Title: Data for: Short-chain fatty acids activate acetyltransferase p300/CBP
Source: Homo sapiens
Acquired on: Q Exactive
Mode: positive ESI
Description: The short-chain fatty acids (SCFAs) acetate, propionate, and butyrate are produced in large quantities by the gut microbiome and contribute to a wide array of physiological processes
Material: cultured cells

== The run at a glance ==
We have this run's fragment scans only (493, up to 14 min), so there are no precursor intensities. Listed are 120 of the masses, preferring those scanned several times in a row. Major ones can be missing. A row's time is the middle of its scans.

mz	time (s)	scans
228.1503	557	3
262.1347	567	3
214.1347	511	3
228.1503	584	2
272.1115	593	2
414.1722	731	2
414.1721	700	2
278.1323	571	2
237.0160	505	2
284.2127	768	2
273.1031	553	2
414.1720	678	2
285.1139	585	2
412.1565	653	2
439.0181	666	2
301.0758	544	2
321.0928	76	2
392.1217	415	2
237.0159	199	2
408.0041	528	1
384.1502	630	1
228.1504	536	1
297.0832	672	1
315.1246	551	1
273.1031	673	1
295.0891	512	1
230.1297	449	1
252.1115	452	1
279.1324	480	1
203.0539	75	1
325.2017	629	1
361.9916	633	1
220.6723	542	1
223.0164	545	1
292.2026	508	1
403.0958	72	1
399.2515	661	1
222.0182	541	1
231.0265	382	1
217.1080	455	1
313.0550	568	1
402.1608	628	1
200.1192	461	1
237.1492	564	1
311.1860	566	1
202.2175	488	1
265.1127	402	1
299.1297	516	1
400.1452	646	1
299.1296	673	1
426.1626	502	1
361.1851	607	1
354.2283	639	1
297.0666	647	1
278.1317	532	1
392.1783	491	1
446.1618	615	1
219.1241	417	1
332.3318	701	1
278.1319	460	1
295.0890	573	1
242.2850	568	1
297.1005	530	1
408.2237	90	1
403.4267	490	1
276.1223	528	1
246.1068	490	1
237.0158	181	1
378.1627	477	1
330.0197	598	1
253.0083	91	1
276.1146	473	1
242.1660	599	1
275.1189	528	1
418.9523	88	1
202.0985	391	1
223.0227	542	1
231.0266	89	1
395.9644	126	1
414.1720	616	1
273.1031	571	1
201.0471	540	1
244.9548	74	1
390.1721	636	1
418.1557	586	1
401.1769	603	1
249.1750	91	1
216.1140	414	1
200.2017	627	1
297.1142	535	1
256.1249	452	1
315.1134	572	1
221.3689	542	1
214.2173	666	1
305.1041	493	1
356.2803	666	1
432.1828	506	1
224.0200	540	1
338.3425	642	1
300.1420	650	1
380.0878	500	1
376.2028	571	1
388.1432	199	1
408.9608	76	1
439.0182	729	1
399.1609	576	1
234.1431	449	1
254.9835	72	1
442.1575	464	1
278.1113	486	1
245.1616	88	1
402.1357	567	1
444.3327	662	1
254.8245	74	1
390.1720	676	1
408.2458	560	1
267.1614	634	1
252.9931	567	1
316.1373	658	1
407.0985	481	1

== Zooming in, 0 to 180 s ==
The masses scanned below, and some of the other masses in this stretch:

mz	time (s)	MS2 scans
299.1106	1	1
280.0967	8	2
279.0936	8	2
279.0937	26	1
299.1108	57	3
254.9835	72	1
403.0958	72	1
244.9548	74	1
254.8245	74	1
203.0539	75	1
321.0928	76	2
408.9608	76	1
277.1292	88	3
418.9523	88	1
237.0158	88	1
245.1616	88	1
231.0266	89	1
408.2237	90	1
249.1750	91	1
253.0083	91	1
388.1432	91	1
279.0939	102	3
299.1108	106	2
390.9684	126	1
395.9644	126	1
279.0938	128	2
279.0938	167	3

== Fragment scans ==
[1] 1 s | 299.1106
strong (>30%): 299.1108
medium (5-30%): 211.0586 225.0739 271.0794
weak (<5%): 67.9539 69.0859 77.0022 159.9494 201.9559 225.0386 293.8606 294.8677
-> Likely Triethyl citrate, CCOC(=O)CC(O)(CC(=O)OCC)C(=O)OCC (C12H20O7, [M+Na]+). Confidence 0.89. Likely class: Carboxylic acids and derivatives.
Structure candidates for C12H20O7 [M+Na]+, most likely first: Triethyl citrate, CCOC(=O)CC(O)(CC(=O)OCC)C(=O)OCC, p=89% | other, p=11%
Fragment ions: 299.1108 precursor | 271.0794 C10H16NaO7+ (loss of C2H4) | 225.0739 C9H14NaO5+ (loss of C3H6O2) | 225.0386 C8H10NaO6+ (loss of C4H10O) | 211.0586 C8H12NaO5+ (loss of C4H8O2)

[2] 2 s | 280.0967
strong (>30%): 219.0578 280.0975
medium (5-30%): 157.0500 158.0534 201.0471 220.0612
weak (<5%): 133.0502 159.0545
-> Tentative composition C18H16OP+. The selected precursor is its M+1 isotope peak.

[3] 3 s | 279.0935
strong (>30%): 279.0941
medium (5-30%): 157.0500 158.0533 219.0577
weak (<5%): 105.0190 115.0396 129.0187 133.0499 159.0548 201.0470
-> Tentative composition C18H16OP+.

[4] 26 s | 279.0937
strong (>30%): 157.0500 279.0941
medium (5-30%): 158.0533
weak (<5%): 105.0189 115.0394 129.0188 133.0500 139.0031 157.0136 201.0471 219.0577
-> Tentative composition C18H16OP+.

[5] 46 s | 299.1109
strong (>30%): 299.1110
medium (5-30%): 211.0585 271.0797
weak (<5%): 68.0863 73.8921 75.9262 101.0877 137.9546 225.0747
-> Likely Triethyl citrate, CCOC(=O)CC(O)(CC(=O)OCC)C(=O)OCC (C12H20O7, [M+Na]+). Confidence 0.90. Likely class: Carboxylic acids and derivatives.
Structure candidates for C12H20O7 [M+Na]+, most likely first: Triethyl citrate, CCOC(=O)CC(O)(CC(=O)OCC)C(=O)OCC, p=90% | other, p=10%
Fragment ions: 299.1110 precursor | 271.0797 C10H16NaO7+ (loss of C2H4) | 225.0747 C9H14NaO5+ (loss of C3H6O2) | 211.0585 C8H12NaO5+ (loss of C4H8O2)

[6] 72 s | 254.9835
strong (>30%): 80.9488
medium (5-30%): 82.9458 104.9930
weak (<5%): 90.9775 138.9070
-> Reads as inorganic or metal-containing ion. Confidence 0.80.

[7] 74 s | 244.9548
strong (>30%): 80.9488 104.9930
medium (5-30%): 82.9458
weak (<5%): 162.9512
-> Reads as inorganic or metal-containing ion. Confidence 0.80.

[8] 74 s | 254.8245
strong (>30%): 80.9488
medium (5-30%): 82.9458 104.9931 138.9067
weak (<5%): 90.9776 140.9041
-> Reads as inorganic or metal-containing ion. Confidence 0.80.

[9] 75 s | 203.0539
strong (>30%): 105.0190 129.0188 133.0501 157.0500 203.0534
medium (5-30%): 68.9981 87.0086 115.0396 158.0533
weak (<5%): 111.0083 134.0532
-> Small ions: 157.0500 C7H9O4+, 133.0501 C5H9O4+, 129.0188 C5H5O4+, 115.0396 C5H7O3+, 105.0190 C3H5O4+. No formula scored well. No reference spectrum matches.

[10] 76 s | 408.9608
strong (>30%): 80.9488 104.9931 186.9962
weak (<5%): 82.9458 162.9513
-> Reads as salt cluster ion (C8H12O8ClNa6+). Confidence 0.95.

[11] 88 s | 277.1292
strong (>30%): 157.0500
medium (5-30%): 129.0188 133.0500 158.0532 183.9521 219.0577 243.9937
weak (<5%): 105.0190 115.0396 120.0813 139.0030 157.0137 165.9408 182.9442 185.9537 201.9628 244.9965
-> [M+H]+ of C12H20O7; probably Triethyl citrate, CCOC(=O)CC(O)(CC(=O)OCC)C(=O)OCC or a near isomer. Confidence 0.74.
Structure candidates for C12H20O7 [M+H]+, most likely first: Triethyl citrate, CCOC(=O)CC(O)(CC(=O)OCC)C(=O)OCC, p=37% | other, p=63%
Fragment ions: 157.0500 C7H9O4+ | 133.0500 C5H9O4+ | 129.0188 C5H5O4+ | 105.0190 C3H5O4+

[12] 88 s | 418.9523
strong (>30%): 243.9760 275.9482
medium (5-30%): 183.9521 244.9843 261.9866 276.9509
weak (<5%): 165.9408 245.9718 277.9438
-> Reads as inorganic or metal-containing ion. Confidence 0.80.

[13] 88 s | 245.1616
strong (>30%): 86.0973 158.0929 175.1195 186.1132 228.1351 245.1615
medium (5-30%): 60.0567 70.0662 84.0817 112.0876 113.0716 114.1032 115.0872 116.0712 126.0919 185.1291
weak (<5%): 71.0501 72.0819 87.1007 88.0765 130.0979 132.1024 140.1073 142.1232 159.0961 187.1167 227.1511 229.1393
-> [M+H]+ of C10H20N4O3; a weak lead is C4:0 N-Acyl Arginine, CCCC(=O)NC(CCCNC(=N)N)C(=O)O or something close to it. The candidate was generated in silico. Confidence 0.56. Likely class: Carboxylic acids and derivatives.
Fragment ions: 245.1615 precursor | 228.1351 C10H18N3O3+ (loss of NH3) | 227.1511 C10H19N4O2+ (loss of H2O) | 186.1132 C9H16NO3+ (loss of CH5N3) | 185.1291 C9H17N2O2+ (loss of CH4N2O) | 175.1195 C6H15N4O2+ (loss of C4H6O) | 158.0929 C6H12N3O2+ (loss of C4H9NO) | 142.1232 C8H16NO+ | 140.1073 C8H14NO+ | 132.1024 C6H14NO2+ | 130.0979 C5H12N3O+ | 126.0919 C7H12NO+ | 116.0712 C5H10NO2+ | 115.0872 C5H11N2O+ | 114.1032 C5H12N3+ | 113.0716 C5H9N2O+ | 112.0876 C5H10N3+ | 86.0973 C5H12N+ | 84.0817 C5H10N+ | 70.0662 C4H8N+

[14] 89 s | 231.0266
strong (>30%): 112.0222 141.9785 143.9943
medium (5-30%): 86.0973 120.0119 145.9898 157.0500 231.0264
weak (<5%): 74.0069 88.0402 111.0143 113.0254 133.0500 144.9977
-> [M+H]+ of C8H10N2O2S2; a weak lead is 2-amino-3-(pyridin-2-yldisulfanyl)propanoic acid, NC(CSSc1ccccn1)C(=O)O or something close to it. Confidence 0.51.
Structure candidates for C8H10N2O2S2 [M+H]+, most likely first: 2-amino-3-(pyridin-2-yldisulfanyl)propanoic acid, NC(CSSc1ccccn1)C(=O)O, p=42% | other, p=58%
Fragment ions: 231.0264 precursor | 143.9943 C5H6NS2+ (loss of C3H5NO2) | 141.9785 C5H4NS2+ (loss of C3H7NO2) | 120.0119 C3H6NO2S+ | 112.0222 C5H6NS+

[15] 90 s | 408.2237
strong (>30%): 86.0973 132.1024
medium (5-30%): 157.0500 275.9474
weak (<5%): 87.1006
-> Small ions: 157.0500 C7H9O4+, 132.1024 C6H14NO2+. No formula scored well. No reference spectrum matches.

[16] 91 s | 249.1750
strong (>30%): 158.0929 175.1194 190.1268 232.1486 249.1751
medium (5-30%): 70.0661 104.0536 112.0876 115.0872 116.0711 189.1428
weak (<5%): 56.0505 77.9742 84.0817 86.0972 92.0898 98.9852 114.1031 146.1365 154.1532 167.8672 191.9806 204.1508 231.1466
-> Precursor loses NH3 to 232.1486. Small ions: 115.0872 C5H11N2O+, 114.1031 C5H12N3+, 86.0972 C5H12N+. No formula scored well. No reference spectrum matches.

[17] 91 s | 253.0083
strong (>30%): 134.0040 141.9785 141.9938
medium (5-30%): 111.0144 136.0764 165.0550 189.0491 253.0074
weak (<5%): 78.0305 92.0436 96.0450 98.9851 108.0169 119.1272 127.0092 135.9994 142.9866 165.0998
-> Comes out with scan 14, and together they fit one molecule, C8H10N2O2S2, as [M+H]+ there and [M+Na]+ here. So this ion is probably C8H10N2NaO2S2+.
Fragment ions: 253.0074 precursor | 141.9938 C3H5NNaO2S+ | 141.9785 C5H4NS2+ | 136.0764 C8H10NO+ | 134.0040 C5H5NNaS+ | 111.0144 C5H5NS+•

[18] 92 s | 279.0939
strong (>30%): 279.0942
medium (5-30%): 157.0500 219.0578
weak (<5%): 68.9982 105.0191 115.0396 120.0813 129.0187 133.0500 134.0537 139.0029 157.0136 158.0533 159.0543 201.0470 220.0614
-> Tentative composition C18H16OP+.

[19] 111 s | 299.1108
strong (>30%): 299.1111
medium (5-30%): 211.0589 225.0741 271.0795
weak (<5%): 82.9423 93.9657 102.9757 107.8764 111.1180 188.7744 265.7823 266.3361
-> Likely Triethyl citrate, CCOC(=O)CC(O)(CC(=O)OCC)C(=O)OCC (C12H20O7, [M+Na]+). Confidence 0.89. Likely class: Carboxylic acids and derivatives.
Structure candidates for C12H20O7 [M+Na]+, most likely first: Triethyl citrate, CCOC(=O)CC(O)(CC(=O)OCC)C(=O)OCC, p=89% | other, p=11%
Fragment ions: 299.1111 precursor | 271.0795 C10H16NaO7+ (loss of C2H4) | 225.0741 C9H14NaO5+ (loss of C3H6O2) | 211.0589 C8H12NaO5+ (loss of C4H8O2) | 111.1180 C8H15+

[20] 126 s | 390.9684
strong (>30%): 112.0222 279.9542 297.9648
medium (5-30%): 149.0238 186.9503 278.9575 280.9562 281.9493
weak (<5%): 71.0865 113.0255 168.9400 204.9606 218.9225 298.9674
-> Reads as inorganic or metal-containing ion. Confidence 0.80.

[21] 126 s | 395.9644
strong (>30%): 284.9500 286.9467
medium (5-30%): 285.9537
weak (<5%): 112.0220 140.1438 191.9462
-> Reads as inorganic or metal-containing ion. Confidence 0.80.

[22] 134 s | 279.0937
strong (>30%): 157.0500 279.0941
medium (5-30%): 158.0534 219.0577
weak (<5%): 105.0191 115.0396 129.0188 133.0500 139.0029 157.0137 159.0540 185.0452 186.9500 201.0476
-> Tentative composition C18H16OP+.

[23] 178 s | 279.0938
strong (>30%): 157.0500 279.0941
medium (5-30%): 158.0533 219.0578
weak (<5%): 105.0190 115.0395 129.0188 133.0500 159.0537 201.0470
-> Tentative composition C18H16OP+.

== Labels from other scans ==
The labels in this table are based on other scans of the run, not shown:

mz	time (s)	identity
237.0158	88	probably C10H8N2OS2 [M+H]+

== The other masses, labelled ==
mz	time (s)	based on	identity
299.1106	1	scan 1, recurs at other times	likely Triethyl citrate, C12H20O7 [M+Na]+, usually a lab contaminant (perhaps background, or a peak's tail)
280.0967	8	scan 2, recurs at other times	perhaps an isotope peak of C18H16OP+ (perhaps background, or a peak's tail)
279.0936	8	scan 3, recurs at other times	tentatively C18H16OP+ (perhaps background, or a peak's tail)
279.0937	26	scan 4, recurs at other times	tentatively C18H16OP+ (perhaps background, or a peak's tail)
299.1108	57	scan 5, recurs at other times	likely Triethyl citrate, C12H20O7 [M+Na]+, usually a lab contaminant (perhaps background, or a peak's tail)
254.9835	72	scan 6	probably an inorganic or metal-containing ion
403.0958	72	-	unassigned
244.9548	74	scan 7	probably an inorganic or metal-containing ion
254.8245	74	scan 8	probably an inorganic or metal-containing ion
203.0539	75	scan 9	unassigned
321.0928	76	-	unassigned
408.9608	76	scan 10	probably a salt cluster ion
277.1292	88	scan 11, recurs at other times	likely Triethyl citrate or an isomer, C12H20O7 [M+H]+, usually a lab contaminant (perhaps background, or a peak's tail)
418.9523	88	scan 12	probably an inorganic or metal-containing ion
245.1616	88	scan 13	tentatively C4:0 N-Acyl Arginine or an isomer, C10H20N4O3 [M+H]+
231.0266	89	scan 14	tentatively 2-amino-3-(pyridin-2-yldisulfanyl)propanoic acid or an isomer, C8H10N2O2S2 [M+H]+
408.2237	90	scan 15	unassigned
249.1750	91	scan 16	unassigned
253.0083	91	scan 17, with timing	probably [M+Na]+ of the molecule that gives 231.0266 (C8H10N2O2S2)
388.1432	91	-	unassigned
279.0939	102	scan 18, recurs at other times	tentatively C18H16OP+ (perhaps background, or a peak's tail)
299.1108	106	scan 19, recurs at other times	likely Triethyl citrate, C12H20O7 [M+Na]+, usually a lab contaminant (perhaps background, or a peak's tail)
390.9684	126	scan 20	probably an inorganic or metal-containing ion
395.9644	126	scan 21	probably an inorganic or metal-containing ion
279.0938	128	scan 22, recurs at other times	tentatively C18H16OP+ (perhaps background, or a peak's tail)
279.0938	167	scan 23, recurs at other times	tentatively C18H16OP+ (perhaps background, or a peak's tail)

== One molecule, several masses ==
- At 89 s, 2 masses probably come from one molecule, tentatively 2-amino-3-(pyridin-2-yldisulfanyl)propanoic acid or an isomer (C8H10N2O2S2): 231.0266 [M+H]+ and 253.0083 [M+Na]+.